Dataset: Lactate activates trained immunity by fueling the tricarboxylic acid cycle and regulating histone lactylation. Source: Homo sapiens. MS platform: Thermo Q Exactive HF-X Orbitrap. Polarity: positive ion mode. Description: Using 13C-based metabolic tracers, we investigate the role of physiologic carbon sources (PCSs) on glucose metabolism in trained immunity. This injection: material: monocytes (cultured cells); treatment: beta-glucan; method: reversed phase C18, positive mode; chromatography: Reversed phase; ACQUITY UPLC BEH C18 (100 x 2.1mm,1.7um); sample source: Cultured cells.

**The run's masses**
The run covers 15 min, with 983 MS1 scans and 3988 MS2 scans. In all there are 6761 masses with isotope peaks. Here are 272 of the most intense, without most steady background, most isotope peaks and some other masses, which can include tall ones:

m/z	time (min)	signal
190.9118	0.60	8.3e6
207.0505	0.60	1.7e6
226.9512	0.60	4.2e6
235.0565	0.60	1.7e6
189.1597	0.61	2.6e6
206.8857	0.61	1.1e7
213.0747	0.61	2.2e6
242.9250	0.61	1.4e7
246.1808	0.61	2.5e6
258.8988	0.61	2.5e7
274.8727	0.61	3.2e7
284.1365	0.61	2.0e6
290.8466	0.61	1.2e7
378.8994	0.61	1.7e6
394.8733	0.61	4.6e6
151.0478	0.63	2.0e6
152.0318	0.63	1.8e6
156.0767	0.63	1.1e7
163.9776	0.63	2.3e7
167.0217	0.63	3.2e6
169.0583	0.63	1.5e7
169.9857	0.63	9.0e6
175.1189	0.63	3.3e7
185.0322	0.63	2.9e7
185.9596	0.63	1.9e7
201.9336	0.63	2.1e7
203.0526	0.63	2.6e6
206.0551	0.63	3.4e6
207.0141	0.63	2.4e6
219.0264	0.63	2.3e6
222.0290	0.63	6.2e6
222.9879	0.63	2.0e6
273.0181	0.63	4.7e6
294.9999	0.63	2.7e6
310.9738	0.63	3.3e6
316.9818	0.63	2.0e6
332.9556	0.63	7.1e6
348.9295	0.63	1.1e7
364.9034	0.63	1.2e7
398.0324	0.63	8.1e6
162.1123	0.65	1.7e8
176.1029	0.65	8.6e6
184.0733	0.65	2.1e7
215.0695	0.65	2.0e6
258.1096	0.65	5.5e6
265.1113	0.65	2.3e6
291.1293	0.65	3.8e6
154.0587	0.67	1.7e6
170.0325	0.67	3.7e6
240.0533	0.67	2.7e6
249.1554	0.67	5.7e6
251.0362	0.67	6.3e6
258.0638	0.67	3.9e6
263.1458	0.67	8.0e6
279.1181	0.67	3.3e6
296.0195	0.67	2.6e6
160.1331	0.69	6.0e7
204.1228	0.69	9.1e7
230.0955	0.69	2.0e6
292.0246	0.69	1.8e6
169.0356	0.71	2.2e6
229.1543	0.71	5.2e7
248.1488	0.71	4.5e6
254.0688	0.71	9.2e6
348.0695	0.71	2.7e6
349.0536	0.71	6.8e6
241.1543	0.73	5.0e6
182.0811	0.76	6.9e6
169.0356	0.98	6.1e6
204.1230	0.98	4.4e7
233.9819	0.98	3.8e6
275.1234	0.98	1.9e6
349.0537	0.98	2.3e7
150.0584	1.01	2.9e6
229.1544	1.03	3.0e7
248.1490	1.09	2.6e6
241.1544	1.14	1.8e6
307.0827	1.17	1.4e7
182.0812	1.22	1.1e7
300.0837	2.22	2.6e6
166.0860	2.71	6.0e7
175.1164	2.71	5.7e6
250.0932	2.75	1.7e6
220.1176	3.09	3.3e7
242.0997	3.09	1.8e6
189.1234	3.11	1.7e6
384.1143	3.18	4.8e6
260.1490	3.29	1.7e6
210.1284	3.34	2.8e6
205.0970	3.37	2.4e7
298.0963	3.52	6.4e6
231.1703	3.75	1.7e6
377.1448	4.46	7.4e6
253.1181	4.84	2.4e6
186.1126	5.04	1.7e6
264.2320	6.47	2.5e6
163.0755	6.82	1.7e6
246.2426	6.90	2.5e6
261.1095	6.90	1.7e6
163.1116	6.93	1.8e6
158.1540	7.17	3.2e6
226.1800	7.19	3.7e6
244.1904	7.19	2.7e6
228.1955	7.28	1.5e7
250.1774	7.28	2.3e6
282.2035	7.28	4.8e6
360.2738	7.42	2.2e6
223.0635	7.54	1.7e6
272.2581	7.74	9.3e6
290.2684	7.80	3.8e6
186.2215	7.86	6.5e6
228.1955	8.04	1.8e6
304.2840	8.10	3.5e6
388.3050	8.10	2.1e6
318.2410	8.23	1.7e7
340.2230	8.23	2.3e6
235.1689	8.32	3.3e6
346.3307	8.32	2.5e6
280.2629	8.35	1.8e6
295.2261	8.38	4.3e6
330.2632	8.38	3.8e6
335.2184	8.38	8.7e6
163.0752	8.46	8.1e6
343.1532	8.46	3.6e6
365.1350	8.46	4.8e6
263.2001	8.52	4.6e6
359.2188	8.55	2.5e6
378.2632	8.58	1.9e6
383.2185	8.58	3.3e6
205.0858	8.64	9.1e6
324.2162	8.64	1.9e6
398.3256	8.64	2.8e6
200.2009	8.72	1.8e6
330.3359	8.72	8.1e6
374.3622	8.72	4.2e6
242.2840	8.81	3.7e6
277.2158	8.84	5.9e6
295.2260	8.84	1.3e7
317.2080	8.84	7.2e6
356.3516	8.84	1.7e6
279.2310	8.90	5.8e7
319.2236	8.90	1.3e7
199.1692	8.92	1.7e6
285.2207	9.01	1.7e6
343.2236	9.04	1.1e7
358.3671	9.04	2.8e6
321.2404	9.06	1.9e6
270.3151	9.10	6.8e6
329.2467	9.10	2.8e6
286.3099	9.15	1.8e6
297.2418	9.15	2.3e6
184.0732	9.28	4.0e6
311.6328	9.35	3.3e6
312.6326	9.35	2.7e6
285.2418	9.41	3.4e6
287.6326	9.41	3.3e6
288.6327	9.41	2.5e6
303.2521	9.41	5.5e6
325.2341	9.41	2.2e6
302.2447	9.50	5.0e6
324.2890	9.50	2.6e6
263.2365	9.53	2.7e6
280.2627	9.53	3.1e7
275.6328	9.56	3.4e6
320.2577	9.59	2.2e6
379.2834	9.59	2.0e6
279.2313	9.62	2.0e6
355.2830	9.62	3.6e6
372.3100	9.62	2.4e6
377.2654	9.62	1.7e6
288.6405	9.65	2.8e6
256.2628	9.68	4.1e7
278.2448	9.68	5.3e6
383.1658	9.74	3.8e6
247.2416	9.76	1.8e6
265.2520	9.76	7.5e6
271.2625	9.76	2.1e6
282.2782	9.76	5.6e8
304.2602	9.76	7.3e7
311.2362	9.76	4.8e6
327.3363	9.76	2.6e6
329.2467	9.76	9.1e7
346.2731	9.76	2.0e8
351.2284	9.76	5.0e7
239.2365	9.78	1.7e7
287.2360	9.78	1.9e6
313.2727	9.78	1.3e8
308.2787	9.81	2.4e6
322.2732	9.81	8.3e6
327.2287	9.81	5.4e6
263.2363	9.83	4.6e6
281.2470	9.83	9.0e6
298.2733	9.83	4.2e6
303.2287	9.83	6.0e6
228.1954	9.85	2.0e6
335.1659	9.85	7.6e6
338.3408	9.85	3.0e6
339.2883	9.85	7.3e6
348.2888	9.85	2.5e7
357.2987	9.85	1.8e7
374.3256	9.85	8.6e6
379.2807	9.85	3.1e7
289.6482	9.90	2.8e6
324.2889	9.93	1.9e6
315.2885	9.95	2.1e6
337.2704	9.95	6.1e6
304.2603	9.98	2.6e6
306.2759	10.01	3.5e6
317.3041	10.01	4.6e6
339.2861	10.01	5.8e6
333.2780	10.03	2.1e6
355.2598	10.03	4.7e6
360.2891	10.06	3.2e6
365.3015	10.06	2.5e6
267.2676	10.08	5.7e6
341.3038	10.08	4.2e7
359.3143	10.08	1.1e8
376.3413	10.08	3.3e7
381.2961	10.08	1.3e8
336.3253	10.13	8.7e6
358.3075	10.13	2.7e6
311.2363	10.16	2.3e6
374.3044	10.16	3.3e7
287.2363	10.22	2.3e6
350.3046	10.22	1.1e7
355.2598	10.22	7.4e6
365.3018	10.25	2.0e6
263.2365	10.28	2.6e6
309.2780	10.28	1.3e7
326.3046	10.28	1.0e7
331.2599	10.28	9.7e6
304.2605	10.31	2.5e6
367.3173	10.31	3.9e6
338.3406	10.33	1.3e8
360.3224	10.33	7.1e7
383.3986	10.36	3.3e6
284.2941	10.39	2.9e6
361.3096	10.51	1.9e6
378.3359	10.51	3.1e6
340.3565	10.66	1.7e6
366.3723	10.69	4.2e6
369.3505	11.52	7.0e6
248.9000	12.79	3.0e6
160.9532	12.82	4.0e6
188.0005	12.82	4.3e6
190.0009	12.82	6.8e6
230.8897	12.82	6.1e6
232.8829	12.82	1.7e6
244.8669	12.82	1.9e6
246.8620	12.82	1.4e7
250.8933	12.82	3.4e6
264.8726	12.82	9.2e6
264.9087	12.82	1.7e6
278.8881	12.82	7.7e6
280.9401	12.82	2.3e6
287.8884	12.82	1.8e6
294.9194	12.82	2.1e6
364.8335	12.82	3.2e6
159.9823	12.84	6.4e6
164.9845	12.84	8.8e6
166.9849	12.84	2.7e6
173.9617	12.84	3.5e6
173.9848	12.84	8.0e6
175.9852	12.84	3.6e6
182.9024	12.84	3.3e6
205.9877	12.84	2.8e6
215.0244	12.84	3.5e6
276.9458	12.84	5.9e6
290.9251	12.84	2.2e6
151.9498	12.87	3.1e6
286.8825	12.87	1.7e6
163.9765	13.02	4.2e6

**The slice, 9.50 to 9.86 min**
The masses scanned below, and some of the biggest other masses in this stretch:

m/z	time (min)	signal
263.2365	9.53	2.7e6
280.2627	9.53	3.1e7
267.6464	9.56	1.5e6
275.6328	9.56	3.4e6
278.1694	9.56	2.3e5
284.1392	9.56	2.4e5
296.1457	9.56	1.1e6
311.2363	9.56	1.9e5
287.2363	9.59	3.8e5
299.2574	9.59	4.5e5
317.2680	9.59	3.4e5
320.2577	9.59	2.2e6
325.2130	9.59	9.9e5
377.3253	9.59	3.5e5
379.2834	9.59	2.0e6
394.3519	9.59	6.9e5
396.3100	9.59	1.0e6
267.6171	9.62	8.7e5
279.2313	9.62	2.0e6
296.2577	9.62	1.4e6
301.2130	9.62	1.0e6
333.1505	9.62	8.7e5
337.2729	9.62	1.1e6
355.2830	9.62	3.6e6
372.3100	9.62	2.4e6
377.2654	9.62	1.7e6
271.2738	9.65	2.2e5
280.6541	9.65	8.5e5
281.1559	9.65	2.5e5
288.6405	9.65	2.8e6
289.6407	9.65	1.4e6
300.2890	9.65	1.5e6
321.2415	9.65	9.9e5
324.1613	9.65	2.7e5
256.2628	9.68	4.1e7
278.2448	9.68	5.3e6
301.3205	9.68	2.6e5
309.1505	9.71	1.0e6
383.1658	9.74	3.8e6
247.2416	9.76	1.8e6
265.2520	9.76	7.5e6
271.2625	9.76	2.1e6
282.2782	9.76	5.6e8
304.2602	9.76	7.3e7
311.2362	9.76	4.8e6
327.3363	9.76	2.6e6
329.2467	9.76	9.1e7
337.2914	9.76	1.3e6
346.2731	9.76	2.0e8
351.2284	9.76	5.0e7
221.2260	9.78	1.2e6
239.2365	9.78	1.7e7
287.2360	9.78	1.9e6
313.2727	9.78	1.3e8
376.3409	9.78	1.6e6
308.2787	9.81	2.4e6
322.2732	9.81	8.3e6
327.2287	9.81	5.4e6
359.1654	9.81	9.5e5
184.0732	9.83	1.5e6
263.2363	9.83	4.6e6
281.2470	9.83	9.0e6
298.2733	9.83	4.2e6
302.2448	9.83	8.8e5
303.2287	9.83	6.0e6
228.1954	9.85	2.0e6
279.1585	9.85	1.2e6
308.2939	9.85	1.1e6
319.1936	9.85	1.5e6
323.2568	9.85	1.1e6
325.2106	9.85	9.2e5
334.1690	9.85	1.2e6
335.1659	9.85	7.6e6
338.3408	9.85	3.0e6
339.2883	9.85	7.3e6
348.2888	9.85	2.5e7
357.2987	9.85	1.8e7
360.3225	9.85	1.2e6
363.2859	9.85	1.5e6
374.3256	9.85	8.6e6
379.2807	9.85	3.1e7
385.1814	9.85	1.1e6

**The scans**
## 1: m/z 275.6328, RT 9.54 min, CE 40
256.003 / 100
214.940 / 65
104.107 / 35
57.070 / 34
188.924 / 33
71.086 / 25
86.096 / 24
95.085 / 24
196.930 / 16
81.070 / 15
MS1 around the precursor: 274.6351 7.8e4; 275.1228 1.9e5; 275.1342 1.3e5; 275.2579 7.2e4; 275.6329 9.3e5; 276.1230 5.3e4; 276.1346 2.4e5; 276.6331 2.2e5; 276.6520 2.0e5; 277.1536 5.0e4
Likely multiply charged ion. This ion alone may not settle the call. (p = 0.90)

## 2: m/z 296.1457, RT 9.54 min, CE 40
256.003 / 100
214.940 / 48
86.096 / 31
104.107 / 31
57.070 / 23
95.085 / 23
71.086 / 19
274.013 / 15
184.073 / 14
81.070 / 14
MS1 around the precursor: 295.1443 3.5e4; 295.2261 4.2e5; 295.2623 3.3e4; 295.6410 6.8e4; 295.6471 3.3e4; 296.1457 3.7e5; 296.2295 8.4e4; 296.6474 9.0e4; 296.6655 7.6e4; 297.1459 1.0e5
Likely multiply charged ion. This ion alone may not settle the call. (p = 0.90) The spectrum may be mixed.

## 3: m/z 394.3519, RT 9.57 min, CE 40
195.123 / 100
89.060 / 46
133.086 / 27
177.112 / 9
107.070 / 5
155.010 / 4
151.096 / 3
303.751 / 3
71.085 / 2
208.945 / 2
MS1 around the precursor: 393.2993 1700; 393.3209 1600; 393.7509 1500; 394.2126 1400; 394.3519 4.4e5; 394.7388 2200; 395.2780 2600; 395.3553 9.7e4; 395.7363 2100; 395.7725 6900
Ion C21H48NO5+, likely [M+NH4]+ of C21H44O5; structure open. (p = 0.98). Likely class: Organooxygen compounds.
Candidates for C21H44O5 [M+NH4]+, with the chance of each: 2-[2-[2-(2-tridecoxyethoxy)ethoxy]ethoxy]ethanol, CCCCCCCCCCCCCOCCOCCOCCOCCO 13%; 2-[2-[2-(2-tridecan-7-yloxyethoxy)ethoxy]ethoxy]ethanol, CCCCCCC(CCCCCC)OCCOCCOCCOCCO 6%; CCCCCCCCCCCC(C)OCCOCCOCCOCCO (in silico) 4%; none of these 77%
Annotated peaks: 107.070 C4H11O3+; 195.123 C8H19O5+

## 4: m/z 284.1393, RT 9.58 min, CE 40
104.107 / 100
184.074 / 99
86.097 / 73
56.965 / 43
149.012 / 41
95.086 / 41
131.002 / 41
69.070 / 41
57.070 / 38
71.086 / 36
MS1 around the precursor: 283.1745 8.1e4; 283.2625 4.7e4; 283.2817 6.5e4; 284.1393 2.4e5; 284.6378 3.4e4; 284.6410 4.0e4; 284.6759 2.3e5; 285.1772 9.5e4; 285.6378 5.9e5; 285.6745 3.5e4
Fragments with one fitting formula: 104.107 C5H14NO+, 95.086 C7H11+, 86.097 C5H12N+, 71.086 C5H11+, 69.070 C5H9+, 57.070 C4H9+. Often a marker: 104.107 (choline); isomers are possible. No confident formula. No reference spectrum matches. The spectrum may be mixed.

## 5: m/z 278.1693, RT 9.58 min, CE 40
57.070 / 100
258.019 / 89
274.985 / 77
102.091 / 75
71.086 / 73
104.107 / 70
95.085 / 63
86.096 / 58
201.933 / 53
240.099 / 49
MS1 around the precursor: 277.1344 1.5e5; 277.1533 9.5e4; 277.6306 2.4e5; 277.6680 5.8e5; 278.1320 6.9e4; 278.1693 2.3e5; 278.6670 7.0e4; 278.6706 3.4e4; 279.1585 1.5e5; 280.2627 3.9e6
Fragments with one fitting formula: 104.107 C5H14NO+, 95.085 C7H11+, 86.096 C5H12N+, 71.086 C5H11+, 57.070 C4H9+. Often a marker: 104.107 (choline); isomers are possible. No confident formula. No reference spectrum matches. The spectrum may be mixed.

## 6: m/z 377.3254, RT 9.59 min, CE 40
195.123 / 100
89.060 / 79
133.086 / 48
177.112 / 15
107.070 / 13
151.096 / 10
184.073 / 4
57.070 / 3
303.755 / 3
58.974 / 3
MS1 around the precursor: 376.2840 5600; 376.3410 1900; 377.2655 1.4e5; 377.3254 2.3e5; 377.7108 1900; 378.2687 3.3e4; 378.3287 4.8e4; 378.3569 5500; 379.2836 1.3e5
Appears at about the same time as scan 3, and together they fit one molecule, C21H44O5, as [M+NH4]+ there and [M+H]+ here. That would make the ion C21H45O5+.
Candidates for C21H44O5 [M+H]+, with the chance of each: 2-[2-[2-(2-tridecoxyethoxy)ethoxy]ethoxy]ethanol, CCCCCCCCCCCCCOCCOCCOCCOCCO 46%; 2-[2-[2-[2-(11-methyldodecoxy)ethoxy]ethoxy]ethoxy]ethanol, CC(C)CCCCCCCCCCOCCOCCOCCOCCO 3%; none of these 51%
Annotated peaks: 107.070 C4H11O3+; 151.096 C6H15O4+; 195.123 C8H19O5+

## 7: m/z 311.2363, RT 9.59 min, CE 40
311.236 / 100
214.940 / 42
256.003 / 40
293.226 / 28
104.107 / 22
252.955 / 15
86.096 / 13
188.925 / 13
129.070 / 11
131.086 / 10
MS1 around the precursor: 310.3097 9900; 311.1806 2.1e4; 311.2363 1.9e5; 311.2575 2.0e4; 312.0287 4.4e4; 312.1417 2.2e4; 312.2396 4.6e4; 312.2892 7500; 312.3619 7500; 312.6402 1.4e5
Neutral losses: H2O to 293.226. Fragments with one fitting formula: 131.086 C10H11+, 129.070 C10H9+, 104.107 C5H14NO+, 86.096 C5H12N+. Often a marker: 104.107 (choline), 86.096 (leucine or isoleucine immonium); isomers are possible. No confident formula. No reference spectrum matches.

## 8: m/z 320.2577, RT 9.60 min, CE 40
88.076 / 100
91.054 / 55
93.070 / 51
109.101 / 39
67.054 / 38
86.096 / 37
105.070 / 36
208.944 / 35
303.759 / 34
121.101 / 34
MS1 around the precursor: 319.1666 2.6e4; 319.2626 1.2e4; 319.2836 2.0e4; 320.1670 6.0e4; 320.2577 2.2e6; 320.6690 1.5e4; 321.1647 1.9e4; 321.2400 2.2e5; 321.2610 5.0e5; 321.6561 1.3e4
The ion is C20H34NO2+. (p = 1.00).
Annotated peaks: 67.054 C5H7+; 91.054 C7H7+; 93.070 C7H9+; 105.070 C8H9+; 109.101 C8H13+; 121.101 C9H13+

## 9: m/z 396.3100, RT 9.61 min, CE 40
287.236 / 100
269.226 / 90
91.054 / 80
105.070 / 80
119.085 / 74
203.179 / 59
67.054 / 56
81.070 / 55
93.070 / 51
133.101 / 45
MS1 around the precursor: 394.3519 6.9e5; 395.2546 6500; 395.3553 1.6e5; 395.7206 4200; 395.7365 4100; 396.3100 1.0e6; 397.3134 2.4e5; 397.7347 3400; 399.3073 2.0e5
The ion is C23H42NO4+. (p = 1.00).
Annotated peaks: 67.054 C5H7+; 81.070 C6H9+; 91.054 C7H7+; 93.070 C7H9+; 105.070 C8H9+; 119.085 C9H11+; 133.101 C10H13+; 203.179 C15H23+; 269.226 C20H29+; 287.236 C20H31O+

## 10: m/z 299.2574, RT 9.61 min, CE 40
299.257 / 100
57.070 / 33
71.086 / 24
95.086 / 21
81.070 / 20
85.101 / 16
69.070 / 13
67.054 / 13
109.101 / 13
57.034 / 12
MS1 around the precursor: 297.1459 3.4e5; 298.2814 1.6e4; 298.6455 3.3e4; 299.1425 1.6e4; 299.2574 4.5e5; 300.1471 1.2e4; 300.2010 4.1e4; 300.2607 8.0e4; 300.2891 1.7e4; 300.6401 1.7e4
The ion is C18H35O3+. (p = 1.00). Likely class: Glycerolipids.
Annotated peaks: 57.034 C3H5O+; 57.070 C4H9+; 67.054 C5H7+; 69.070 C5H9+; 71.086 C5H11+; 81.070 C6H9+; 85.101 C6H13+; 95.086 C7H11+; 109.101 C8H13+; 299.257 C18H35O3+ precursor

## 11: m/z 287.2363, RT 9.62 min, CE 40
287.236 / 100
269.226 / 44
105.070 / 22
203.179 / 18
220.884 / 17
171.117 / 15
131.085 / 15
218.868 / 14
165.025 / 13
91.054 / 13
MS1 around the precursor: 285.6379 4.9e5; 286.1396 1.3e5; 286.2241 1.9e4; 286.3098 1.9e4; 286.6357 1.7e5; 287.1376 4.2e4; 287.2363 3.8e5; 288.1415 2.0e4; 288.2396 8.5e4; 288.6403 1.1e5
Appears at about the same time as scan 9, which has this ion among its fragments, so it may be a piece formed before the scan. Going by this scan only: Neutral losses: H2O to 269.226. Fragments with one fitting formula: 171.117 C13H15+, 131.085 C10H11+, 105.070 C8H9+, 91.054 C7H7+. Often a marker: 91.054 (benzyl or tropylium); isomers are possible. No confident formula. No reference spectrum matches.

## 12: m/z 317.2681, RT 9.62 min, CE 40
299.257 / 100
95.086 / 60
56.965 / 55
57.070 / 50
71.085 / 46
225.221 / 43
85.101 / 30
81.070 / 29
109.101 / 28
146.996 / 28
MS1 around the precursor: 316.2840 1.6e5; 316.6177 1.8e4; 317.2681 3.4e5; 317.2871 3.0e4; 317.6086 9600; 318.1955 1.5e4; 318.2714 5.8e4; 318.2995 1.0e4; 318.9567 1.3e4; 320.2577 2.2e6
Tentatively the lipid MG 15:0 (C18H36O4, [M+H]+). (p = 0.66).
Annotated peaks: 57.070 C4H9+; 71.085 C5H11+; 81.070 C6H9+; 85.101 C6H13+; 95.086 C7H11+; 109.101 C8H13+; 225.221 C15H29O+ (C3H8O3 lost); 299.257 C18H35O3+ (H2O lost)

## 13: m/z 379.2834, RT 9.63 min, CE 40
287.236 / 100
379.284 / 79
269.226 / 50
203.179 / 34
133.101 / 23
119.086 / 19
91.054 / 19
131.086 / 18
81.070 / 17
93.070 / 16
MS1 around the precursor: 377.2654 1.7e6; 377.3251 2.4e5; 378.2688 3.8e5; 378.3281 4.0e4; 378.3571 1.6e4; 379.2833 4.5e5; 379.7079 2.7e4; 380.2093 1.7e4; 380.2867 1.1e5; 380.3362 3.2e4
Ion C23H39O4+, likely [M+H]+ of C23H38O4; structure open. (p = 0.99). Likely class: Glycerolipids.
Annotated peaks: 81.070 C6H9+; 91.054 C7H7+; 93.070 C7H9+; 119.086 C9H11+; 131.086 C10H11+; 133.101 C10H13+; 203.179 C15H23+; 269.226 C20H29+; 287.236 C20H31O+ (C3H8O3 lost); 379.284 C23H39O4+ precursor

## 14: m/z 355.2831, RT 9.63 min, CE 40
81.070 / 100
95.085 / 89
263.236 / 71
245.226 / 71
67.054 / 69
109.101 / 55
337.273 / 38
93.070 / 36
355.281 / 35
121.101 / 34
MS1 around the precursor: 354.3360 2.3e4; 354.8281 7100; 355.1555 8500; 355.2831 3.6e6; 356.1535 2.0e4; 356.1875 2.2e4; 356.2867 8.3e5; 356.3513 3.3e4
Ion C21H39O4+, likely [M+H]+ of C21H38O4; structure open. (p = 0.97).
Annotated peaks: 67.054 C5H7+; 81.070 C6H9+; 93.070 C7H9+; 95.085 C7H11+; 109.101 C8H13+; 121.101 C9H13+; 245.226 C18H29+; 263.236 C18H31O+ (C3H8O3 lost); 337.273 C21H37O3+ (H2O lost); 355.281 C21H39O4+ precursor

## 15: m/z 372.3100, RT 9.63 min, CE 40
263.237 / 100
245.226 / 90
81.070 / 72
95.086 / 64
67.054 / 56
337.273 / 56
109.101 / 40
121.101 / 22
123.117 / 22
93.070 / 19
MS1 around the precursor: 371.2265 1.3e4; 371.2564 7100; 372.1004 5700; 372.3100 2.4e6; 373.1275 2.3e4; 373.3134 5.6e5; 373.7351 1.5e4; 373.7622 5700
Elutes with scan 14, and the two masses fit one molecule, C21H38O4, as [M+H]+ there and [M+NH4]+ here. [M+NH4]+ of C21H38O4. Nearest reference: MG 18:2; the fit is partial. Double-bond position and branching are not determined.
Annotated peaks: 81.070 C6H9+; 93.070 C7H9+; 95.086 C7H11+; 109.101 C8H13+; 121.101 C9H13+; 123.117 C9H15+; 245.226 C18H29+; 263.237 C18H31O+; 337.273 C21H37O3+ (H2O + NH3 lost)

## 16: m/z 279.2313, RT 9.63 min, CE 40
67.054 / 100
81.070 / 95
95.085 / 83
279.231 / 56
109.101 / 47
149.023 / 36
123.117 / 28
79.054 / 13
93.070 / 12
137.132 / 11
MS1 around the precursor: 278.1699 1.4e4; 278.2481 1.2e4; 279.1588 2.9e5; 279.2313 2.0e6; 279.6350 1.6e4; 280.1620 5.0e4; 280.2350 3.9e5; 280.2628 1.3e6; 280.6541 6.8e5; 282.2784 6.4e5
The ion is C18H31O2+. (p = 1.00).
Annotated peaks: 67.054 C5H7+; 79.054 C6H7+; 81.070 C6H9+; 93.070 C7H9+; 95.085 C7H11+; 109.101 C8H13+; 123.117 C9H15+; 137.132 C10H17+; 279.231 C18H31O2+ precursor

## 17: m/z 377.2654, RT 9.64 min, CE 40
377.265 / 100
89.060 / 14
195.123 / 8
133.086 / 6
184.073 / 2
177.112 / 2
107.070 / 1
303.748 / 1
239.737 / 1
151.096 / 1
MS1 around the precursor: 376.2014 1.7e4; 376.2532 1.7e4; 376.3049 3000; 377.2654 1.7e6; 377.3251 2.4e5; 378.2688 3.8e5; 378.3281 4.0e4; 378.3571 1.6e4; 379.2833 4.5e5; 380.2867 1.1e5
Elutes with scan 15, and the two masses fit one molecule, C21H38O4, as [M+NH4]+ there and [M+Na]+ here. Lipid MG 18:2 (C21H38O4, [M+Na]+); chains and positions are not fixed. This ion alone may not settle the call. (p = 0.93).
Annotated peaks: 107.070 C4H11O3+; 151.096 C6H15O4+; 377.265 C21H38NaO4+ precursor

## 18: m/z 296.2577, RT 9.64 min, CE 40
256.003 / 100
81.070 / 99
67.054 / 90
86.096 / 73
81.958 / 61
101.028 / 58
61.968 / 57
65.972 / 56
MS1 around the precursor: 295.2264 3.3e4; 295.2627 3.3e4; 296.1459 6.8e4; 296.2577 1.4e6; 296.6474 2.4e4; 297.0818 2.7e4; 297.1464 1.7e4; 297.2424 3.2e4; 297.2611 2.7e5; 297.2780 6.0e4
Best ion formula, uncertain: C18H34NO2+.

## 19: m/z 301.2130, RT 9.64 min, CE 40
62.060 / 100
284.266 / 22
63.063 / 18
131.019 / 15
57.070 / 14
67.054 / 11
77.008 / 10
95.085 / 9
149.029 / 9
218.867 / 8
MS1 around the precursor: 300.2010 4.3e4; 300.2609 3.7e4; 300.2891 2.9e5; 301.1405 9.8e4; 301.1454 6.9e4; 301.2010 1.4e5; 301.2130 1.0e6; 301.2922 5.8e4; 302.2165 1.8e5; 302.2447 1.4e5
The ion is C18H30NaO2+. This ion alone may not settle the call.

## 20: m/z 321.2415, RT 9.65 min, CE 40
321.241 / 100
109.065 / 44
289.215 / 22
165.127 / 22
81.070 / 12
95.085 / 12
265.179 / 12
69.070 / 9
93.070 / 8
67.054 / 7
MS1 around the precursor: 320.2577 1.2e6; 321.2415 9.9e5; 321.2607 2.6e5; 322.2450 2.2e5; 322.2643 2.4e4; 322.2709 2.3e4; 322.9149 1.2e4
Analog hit: FA 18:3 methyl ester | [M+H]+ | delta +27.9949 | +CO. 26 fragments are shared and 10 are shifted. So [M+H]+ of C20H32O3. The scaffold is a hypothesis.
Annotated peaks: 67.054 C5H7+; 69.070 C5H9+; 81.070 C6H9+; 93.070 C7H9+; 95.085 C7H11+; 109.065 C7H9O+; 165.127 C11H17O+; 289.215 C19H29O2+ (CH4O lost); 321.241 C20H33O3+ precursor

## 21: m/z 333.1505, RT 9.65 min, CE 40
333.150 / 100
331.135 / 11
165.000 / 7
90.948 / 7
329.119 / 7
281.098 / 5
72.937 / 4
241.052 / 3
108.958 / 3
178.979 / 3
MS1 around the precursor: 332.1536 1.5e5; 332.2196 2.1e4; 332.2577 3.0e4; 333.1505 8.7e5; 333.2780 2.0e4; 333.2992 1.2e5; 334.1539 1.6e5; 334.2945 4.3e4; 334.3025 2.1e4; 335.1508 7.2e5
No confident formula. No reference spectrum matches.

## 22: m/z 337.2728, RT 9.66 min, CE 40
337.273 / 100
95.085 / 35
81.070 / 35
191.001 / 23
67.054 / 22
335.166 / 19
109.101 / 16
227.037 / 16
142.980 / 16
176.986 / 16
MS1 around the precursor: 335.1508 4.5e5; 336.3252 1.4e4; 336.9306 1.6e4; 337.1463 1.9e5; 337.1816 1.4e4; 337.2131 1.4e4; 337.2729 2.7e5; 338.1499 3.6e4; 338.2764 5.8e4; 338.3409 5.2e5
Appears at about the same time as scan 15, and together they fit one molecule, C21H38O4, as [M+NH4]+ there and [M+H-H2O]+ here. Tentatively the lipid MG 18:2 (C21H38O4, [M+H-H2O]+). (p = 0.69) The spectrum may be mixed.
Annotated peaks: 67.054 C5H7+; 81.070 C6H9+; 95.085 C7H11+; 109.101 C8H13+; 337.273 C21H37O3+ precursor

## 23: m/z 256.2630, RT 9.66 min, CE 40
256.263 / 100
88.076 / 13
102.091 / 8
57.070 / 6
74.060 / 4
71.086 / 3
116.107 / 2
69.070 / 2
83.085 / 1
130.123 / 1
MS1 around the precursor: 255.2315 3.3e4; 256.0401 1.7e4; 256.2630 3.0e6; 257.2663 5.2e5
Neutral formula C16H33NO ([M+H]+); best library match Palmitamide, SMILES CCCCCCCCCCCCCCCC(N)=O. In shorthand, FA 16:0 amide. Branching and double-bond position are not determined by this spectrum.
Annotated peaks: 57.070 C4H9+; 69.070 C5H9+; 71.086 C5H11+; 74.060 C3H8NO+; 83.085 C6H11+; 88.076 C4H10NO+; 102.091 C5H12NO+; 116.107 C6H14NO+; 130.123 C7H16NO+; 256.263 C16H34NO+ precursor

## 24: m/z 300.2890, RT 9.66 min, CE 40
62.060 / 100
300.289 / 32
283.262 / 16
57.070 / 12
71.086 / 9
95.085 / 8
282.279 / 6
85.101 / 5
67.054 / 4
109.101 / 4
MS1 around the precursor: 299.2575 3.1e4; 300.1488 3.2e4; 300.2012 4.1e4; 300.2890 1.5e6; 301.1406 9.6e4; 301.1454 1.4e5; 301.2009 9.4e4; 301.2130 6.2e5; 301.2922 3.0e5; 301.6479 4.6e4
C18H37NO2, seen as [M+H]+. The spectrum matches Palmitoylethanolamide, CCCCCCCCCCCCCCCC(=O)NCCO (MSI level 2). Chain isomers are possible.
Annotated peaks: 57.070 C4H9+; 62.060 C2H8NO+; 67.054 C5H7+; 71.086 C5H11+; 85.101 C6H13+; 95.085 C7H11+; 109.101 C8H13+; 282.279 C18H36NO+ (H2O lost); 283.262 C18H35O2+ (NH3 lost); 300.289 C18H38NO2+ precursor

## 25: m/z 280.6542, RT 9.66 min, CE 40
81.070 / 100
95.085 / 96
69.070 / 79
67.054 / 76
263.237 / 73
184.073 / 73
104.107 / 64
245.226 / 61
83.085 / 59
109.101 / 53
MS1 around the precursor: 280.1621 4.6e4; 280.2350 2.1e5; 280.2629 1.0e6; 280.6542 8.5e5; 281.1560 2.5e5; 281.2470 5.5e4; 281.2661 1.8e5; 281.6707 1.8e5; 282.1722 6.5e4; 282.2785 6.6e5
Likely multiply charged ion. This ion alone may not settle the call. (p = 0.90) The spectrum may be mixed.

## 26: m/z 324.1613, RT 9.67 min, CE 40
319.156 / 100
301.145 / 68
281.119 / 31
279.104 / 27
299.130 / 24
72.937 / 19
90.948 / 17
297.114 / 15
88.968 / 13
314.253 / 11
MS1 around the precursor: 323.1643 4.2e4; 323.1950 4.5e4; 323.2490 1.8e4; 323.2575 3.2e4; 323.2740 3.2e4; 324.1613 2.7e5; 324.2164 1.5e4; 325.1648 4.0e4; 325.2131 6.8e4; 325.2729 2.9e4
Neutral losses: C2H7N to 279.104. No confident formula. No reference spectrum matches.

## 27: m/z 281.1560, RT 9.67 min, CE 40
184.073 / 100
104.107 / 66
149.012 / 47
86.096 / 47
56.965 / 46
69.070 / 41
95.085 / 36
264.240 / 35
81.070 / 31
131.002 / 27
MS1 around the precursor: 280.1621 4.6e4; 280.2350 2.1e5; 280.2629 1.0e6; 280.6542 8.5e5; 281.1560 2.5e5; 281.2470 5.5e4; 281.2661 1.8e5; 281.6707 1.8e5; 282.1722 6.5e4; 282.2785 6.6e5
Fragments with one fitting formula: 95.085 C7H11+, 81.070 C6H9+, 69.070 C5H9+. No confident formula. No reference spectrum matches. The spectrum may be mixed.

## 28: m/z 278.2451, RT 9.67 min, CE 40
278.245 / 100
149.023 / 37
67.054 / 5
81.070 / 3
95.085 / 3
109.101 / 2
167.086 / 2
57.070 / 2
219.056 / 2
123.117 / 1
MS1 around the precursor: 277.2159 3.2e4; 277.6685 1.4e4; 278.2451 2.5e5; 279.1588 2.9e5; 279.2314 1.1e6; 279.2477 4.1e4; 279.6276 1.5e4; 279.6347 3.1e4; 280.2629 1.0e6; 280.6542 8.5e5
Elutes with scan 23, and the two masses fit one molecule, C16H33NO, as [M+H]+ there and [M+Na]+ here. The ion is then C16H33NNaO+.

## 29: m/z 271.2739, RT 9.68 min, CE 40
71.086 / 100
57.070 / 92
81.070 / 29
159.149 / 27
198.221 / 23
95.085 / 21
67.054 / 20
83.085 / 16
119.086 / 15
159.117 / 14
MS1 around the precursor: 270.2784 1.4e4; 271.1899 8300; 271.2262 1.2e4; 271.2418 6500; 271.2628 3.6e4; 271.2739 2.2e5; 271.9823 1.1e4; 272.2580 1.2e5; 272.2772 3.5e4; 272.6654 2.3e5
Best ion formula, uncertain: C16H35N2O+. (p = 0.52).
Candidates for C16H34N2O [M+H]+, with the chance of each: N,N-dioctylnitrous amide, CCCCCCCCN(CCCCCCCC)N=O 5%; hexadecanehydrazide, CCCCCCCCCCCCCCCC(=O)NN 4%; pentadecylurea, CCCCCCCCCCCCCCCNC(N)=O 3%; none of these 88%
Annotated peaks: 57.070 C4H9+; 67.054 C5H7+; 71.086 C5H11+; 81.070 C6H9+; 83.085 C6H11+; 95.085 C7H11+; 119.086 C9H11+; 159.149 C8H19N2O+; 198.221 C13H28N+ (C3H7NO lost)

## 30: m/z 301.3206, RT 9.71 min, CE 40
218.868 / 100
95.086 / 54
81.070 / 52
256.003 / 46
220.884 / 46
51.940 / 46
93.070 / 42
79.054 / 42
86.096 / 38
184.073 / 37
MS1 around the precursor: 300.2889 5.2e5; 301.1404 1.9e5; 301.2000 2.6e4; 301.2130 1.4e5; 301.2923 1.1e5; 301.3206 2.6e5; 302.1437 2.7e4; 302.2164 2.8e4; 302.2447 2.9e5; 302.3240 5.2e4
Fragments with one fitting formula: 95.086 C7H11+, 93.070 C7H9+, 86.096 C5H12N+, 81.070 C6H9+, 79.054 C6H7+. No confident formula. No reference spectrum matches. The spectrum may be mixed.

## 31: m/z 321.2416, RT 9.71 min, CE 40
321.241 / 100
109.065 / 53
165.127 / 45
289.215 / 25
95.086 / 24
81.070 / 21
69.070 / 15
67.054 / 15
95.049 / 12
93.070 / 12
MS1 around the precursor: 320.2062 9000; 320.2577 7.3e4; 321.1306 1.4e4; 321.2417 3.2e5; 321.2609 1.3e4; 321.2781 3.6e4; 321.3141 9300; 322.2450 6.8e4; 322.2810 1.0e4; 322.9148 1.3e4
Ion C20H33O3+, likely [M+H]+ of C20H32O3; structure open. (p = 0.83).
Annotated peaks: 67.054 C5H7+; 69.070 C5H9+; 81.070 C6H9+; 93.070 C7H9+; 95.049 C6H7O+; 95.086 C7H11+; 109.065 C7H9O+; 165.127 C11H17O+; 289.215 C19H29O2+ (CH4O lost); 321.241 C20H33O3+ precursor

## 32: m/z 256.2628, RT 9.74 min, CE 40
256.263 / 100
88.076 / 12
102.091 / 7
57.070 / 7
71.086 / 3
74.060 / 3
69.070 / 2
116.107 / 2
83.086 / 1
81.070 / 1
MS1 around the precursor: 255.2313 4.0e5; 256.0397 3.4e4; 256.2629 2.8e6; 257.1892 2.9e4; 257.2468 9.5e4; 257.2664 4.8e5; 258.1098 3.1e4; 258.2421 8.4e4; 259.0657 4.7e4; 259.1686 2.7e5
Palmitamide, C16H33NO, [M+H]+, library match (level 2). SMILES CCCCCCCCCCCCCCCC(N)=O Chain isomers are possible.
Annotated peaks: 57.070 C4H9+; 69.070 C5H9+; 71.086 C5H11+; 74.060 C3H8NO+; 81.070 C6H9+; 83.086 C6H11+; 88.076 C4H10NO+; 102.091 C5H12NO+; 116.107 C6H14NO+; 256.263 C16H34NO+ precursor

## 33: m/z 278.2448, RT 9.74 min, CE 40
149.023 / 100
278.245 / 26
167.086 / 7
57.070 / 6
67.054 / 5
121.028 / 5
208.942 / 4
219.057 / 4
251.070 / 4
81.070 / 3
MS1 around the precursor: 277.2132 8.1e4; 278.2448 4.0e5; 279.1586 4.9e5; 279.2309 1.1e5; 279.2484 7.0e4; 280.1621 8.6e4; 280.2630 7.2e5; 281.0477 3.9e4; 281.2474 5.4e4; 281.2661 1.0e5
Elutes with scan 23, and the two masses fit one molecule, C16H33NO, as [M+H]+ there and [M+Na]+ here. That would make the ion C16H33NNaO+.

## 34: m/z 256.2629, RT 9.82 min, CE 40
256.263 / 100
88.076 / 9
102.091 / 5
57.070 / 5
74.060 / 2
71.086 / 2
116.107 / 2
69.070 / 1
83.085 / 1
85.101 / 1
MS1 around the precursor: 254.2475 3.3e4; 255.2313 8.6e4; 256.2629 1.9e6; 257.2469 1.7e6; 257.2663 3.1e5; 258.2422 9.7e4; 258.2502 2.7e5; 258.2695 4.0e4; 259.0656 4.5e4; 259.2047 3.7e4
[M+H]+, C16H33NO, C(CCCCCCC)CCCCCCCC(N)=O, Palmitamide [level 2] Chain isomers are possible. Belongs to Lipids and lipid-like molecules > Fatty Acyls.
Annotated peaks: 57.070 C4H9+; 69.070 C5H9+; 71.086 C5H11+; 74.060 C3H8NO+; 83.085 C6H11+; 85.101 C6H13+; 88.076 C4H10NO+; 102.091 C5H12NO+; 116.107 C6H14NO+; 256.263 C16H34NO+ precursor

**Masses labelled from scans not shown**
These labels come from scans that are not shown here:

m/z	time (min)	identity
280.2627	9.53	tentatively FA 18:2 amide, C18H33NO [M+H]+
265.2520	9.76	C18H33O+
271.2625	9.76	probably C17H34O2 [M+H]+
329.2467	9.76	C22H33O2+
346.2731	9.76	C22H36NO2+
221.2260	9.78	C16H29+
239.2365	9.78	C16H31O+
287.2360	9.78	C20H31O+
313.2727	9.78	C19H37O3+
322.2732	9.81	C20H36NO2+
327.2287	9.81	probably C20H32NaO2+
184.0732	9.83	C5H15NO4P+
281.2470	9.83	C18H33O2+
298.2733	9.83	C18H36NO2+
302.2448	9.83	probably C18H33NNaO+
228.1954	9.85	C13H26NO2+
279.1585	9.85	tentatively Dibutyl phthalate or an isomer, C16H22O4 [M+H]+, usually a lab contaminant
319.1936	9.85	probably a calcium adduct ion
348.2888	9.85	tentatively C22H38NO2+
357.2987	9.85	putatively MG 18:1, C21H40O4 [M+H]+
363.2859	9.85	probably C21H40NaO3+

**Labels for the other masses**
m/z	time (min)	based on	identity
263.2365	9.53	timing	probably [M+H-NH3]+ of the molecule that gives 280.2627 (tentatively FA 18:2 amide)
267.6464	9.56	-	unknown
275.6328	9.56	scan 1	probably a multiply charged ion
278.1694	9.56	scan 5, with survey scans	probably an isotope peak of 277.6681
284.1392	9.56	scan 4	unknown
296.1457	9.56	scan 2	probably a multiply charged ion
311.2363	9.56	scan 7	unknown
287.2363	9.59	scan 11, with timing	probably an in-source fragment of the molecule that gives 379.2834 (C23H38O4)
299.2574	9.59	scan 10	C18H35O3+
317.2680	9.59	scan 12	tentatively MG 15:0, C18H36O4 [M+H]+
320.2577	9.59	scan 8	C20H34NO2+
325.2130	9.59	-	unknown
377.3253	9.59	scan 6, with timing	probably [M+H]+ of the molecule that gives 394.3519 (C21H44O5)
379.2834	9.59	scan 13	probably C23H38O4 [M+H]+
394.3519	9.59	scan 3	probably C21H44O5 [M+NH4]+
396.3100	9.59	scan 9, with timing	probably [M+NH4]+ of the molecule that gives 379.2834 (C23H38O4)
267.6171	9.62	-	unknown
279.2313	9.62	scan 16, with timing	probably [M+H]+ of the molecule that gives 301.2130 (C18H30O2)
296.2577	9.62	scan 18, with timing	probably [M+NH4]+ of the molecule that gives 301.2130 (C18H30O2)
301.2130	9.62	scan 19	probably C18H30NaO2+, which with 279.2313 and 296.2577 fits [M+Na]+ of C18H30O2
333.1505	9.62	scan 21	unknown
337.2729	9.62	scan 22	tentatively MG 18:2, C21H38O4 [M+H-H2O]+ (the spectrum may be mixed)
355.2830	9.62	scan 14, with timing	probably [M+H]+ of the molecule that gives 377.2654 (likely MG 18:2)
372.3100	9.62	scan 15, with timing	probably [M+NH4]+ of the molecule that gives 377.2654 (likely MG 18:2)
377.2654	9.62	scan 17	likely MG 18:2, C21H38O4 [M+Na]+
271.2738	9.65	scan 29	tentatively C16H35N2O+
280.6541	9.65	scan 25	probably a multiply charged ion
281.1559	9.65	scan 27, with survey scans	probably an isotope peak of 279.1587
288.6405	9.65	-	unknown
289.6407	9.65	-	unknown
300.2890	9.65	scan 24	putatively Palmitoylethanolamide or an isomer, C18H37NO2 [M+H]+
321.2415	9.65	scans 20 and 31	probably C20H32O3 [M+H]+
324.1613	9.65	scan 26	unknown
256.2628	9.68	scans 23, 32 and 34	putatively Palmitamide or an isomer, C16H33NO [M+H]+, usually a lab contaminant
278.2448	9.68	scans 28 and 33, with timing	probably [M+Na]+ of the molecule that gives 256.2628 (putatively Palmitamide or an isomer), usually a lab contaminant
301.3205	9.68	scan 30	unknown
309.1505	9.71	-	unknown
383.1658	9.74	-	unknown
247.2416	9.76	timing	probably [M+H-H2O]+ of the molecule that gives 265.2520 (C18H32O)
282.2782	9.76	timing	probably [M+NH4]+ of the molecule that gives 265.2520 (C18H32O)
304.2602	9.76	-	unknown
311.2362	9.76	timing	probably [M+H-H2O]+ of the molecule that gives 329.2467 (C22H32O2)
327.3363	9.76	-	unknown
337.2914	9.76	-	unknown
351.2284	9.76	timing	probably [M+Na]+ of the molecule that gives 329.2467 (C22H32O2)
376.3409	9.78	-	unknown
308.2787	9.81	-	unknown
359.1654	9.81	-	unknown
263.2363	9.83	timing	probably [M+H-H2O]+ of the molecule that gives 281.2470 (C18H32O2)
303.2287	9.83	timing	probably [M+Na]+ of the molecule that gives 281.2470 (C18H32O2)
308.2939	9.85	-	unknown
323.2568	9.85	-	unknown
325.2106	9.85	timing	probably [M+2Na-H]+ of the molecule that gives 281.2470 (C18H32O2)
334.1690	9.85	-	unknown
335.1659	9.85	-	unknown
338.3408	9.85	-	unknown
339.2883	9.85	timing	probably [M+H-H2O]+ of the molecule that gives 357.2987 (putatively MG 18:1)
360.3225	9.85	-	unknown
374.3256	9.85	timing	probably [M+NH4]+ of the molecule that gives 357.2987 (putatively MG 18:1)
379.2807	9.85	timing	probably [M+Na]+ of the molecule that gives 357.2987 (putatively MG 18:1)
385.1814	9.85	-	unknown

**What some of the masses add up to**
- At 9.53 min, 2 masses probably come from one molecule, tentatively FA 18:2 amide (C18H33NO): 280.2627 [M+H]+ and 263.2365 [M+H-NH3]+.
- At 9.59 min, 3 masses probably come from one molecule, C23H38O4: 379.2834 [M+H]+, 396.3100 [M+NH4]+ and 287.2363 fragment.
- At 9.59 min, 2 masses probably come from one molecule, C21H44O5: 394.3519 [M+NH4]+ and 377.3253 [M+H]+.
- At 9.62 min, 3 masses probably come from one molecule, likely MG 18:2 (C21H38O4): 377.2654 [M+Na]+, 355.2830 [M+H]+ and 372.3100 [M+NH4]+.
- At 9.62 min, 3 masses probably come from one molecule, C18H30O2: 301.2130 [M+Na]+, 279.2313 [M+H]+ and 296.2577 [M+NH4]+.
- At 9.68 min, 2 masses probably come from one molecule, putatively Palmitamide or an isomer (C16H33NO), usually a lab contaminant: 256.2628 [M+H]+ and 278.2448 [M+Na]+.
- At 9.76 min, 3 masses probably come from one molecule, C22H32O2: 329.2467 [M+H]+, 351.2284 [M+Na]+ and 311.2362 [M+H-H2O]+.
- At 9.76 min, 3 masses probably come from one molecule, C18H32O: 265.2520 [M+H]+, 282.2782 [M+NH4]+ and 247.2416 [M+H-H2O]+.
- At 9.83 min, 4 masses probably come from one molecule, C18H32O2: 281.2470 [M+H]+, 303.2287 [M+Na]+, 263.2363 [M+H-H2O]+ and 325.2106 [M+2Na-H]+.
- At 9.85 min, 4 masses probably come from one molecule, putatively MG 18:1 (C21H40O4): 357.2987 [M+H]+, 379.2807 [M+Na]+, 374.3256 [M+NH4]+ and 339.2883 [M+H-H2O]+.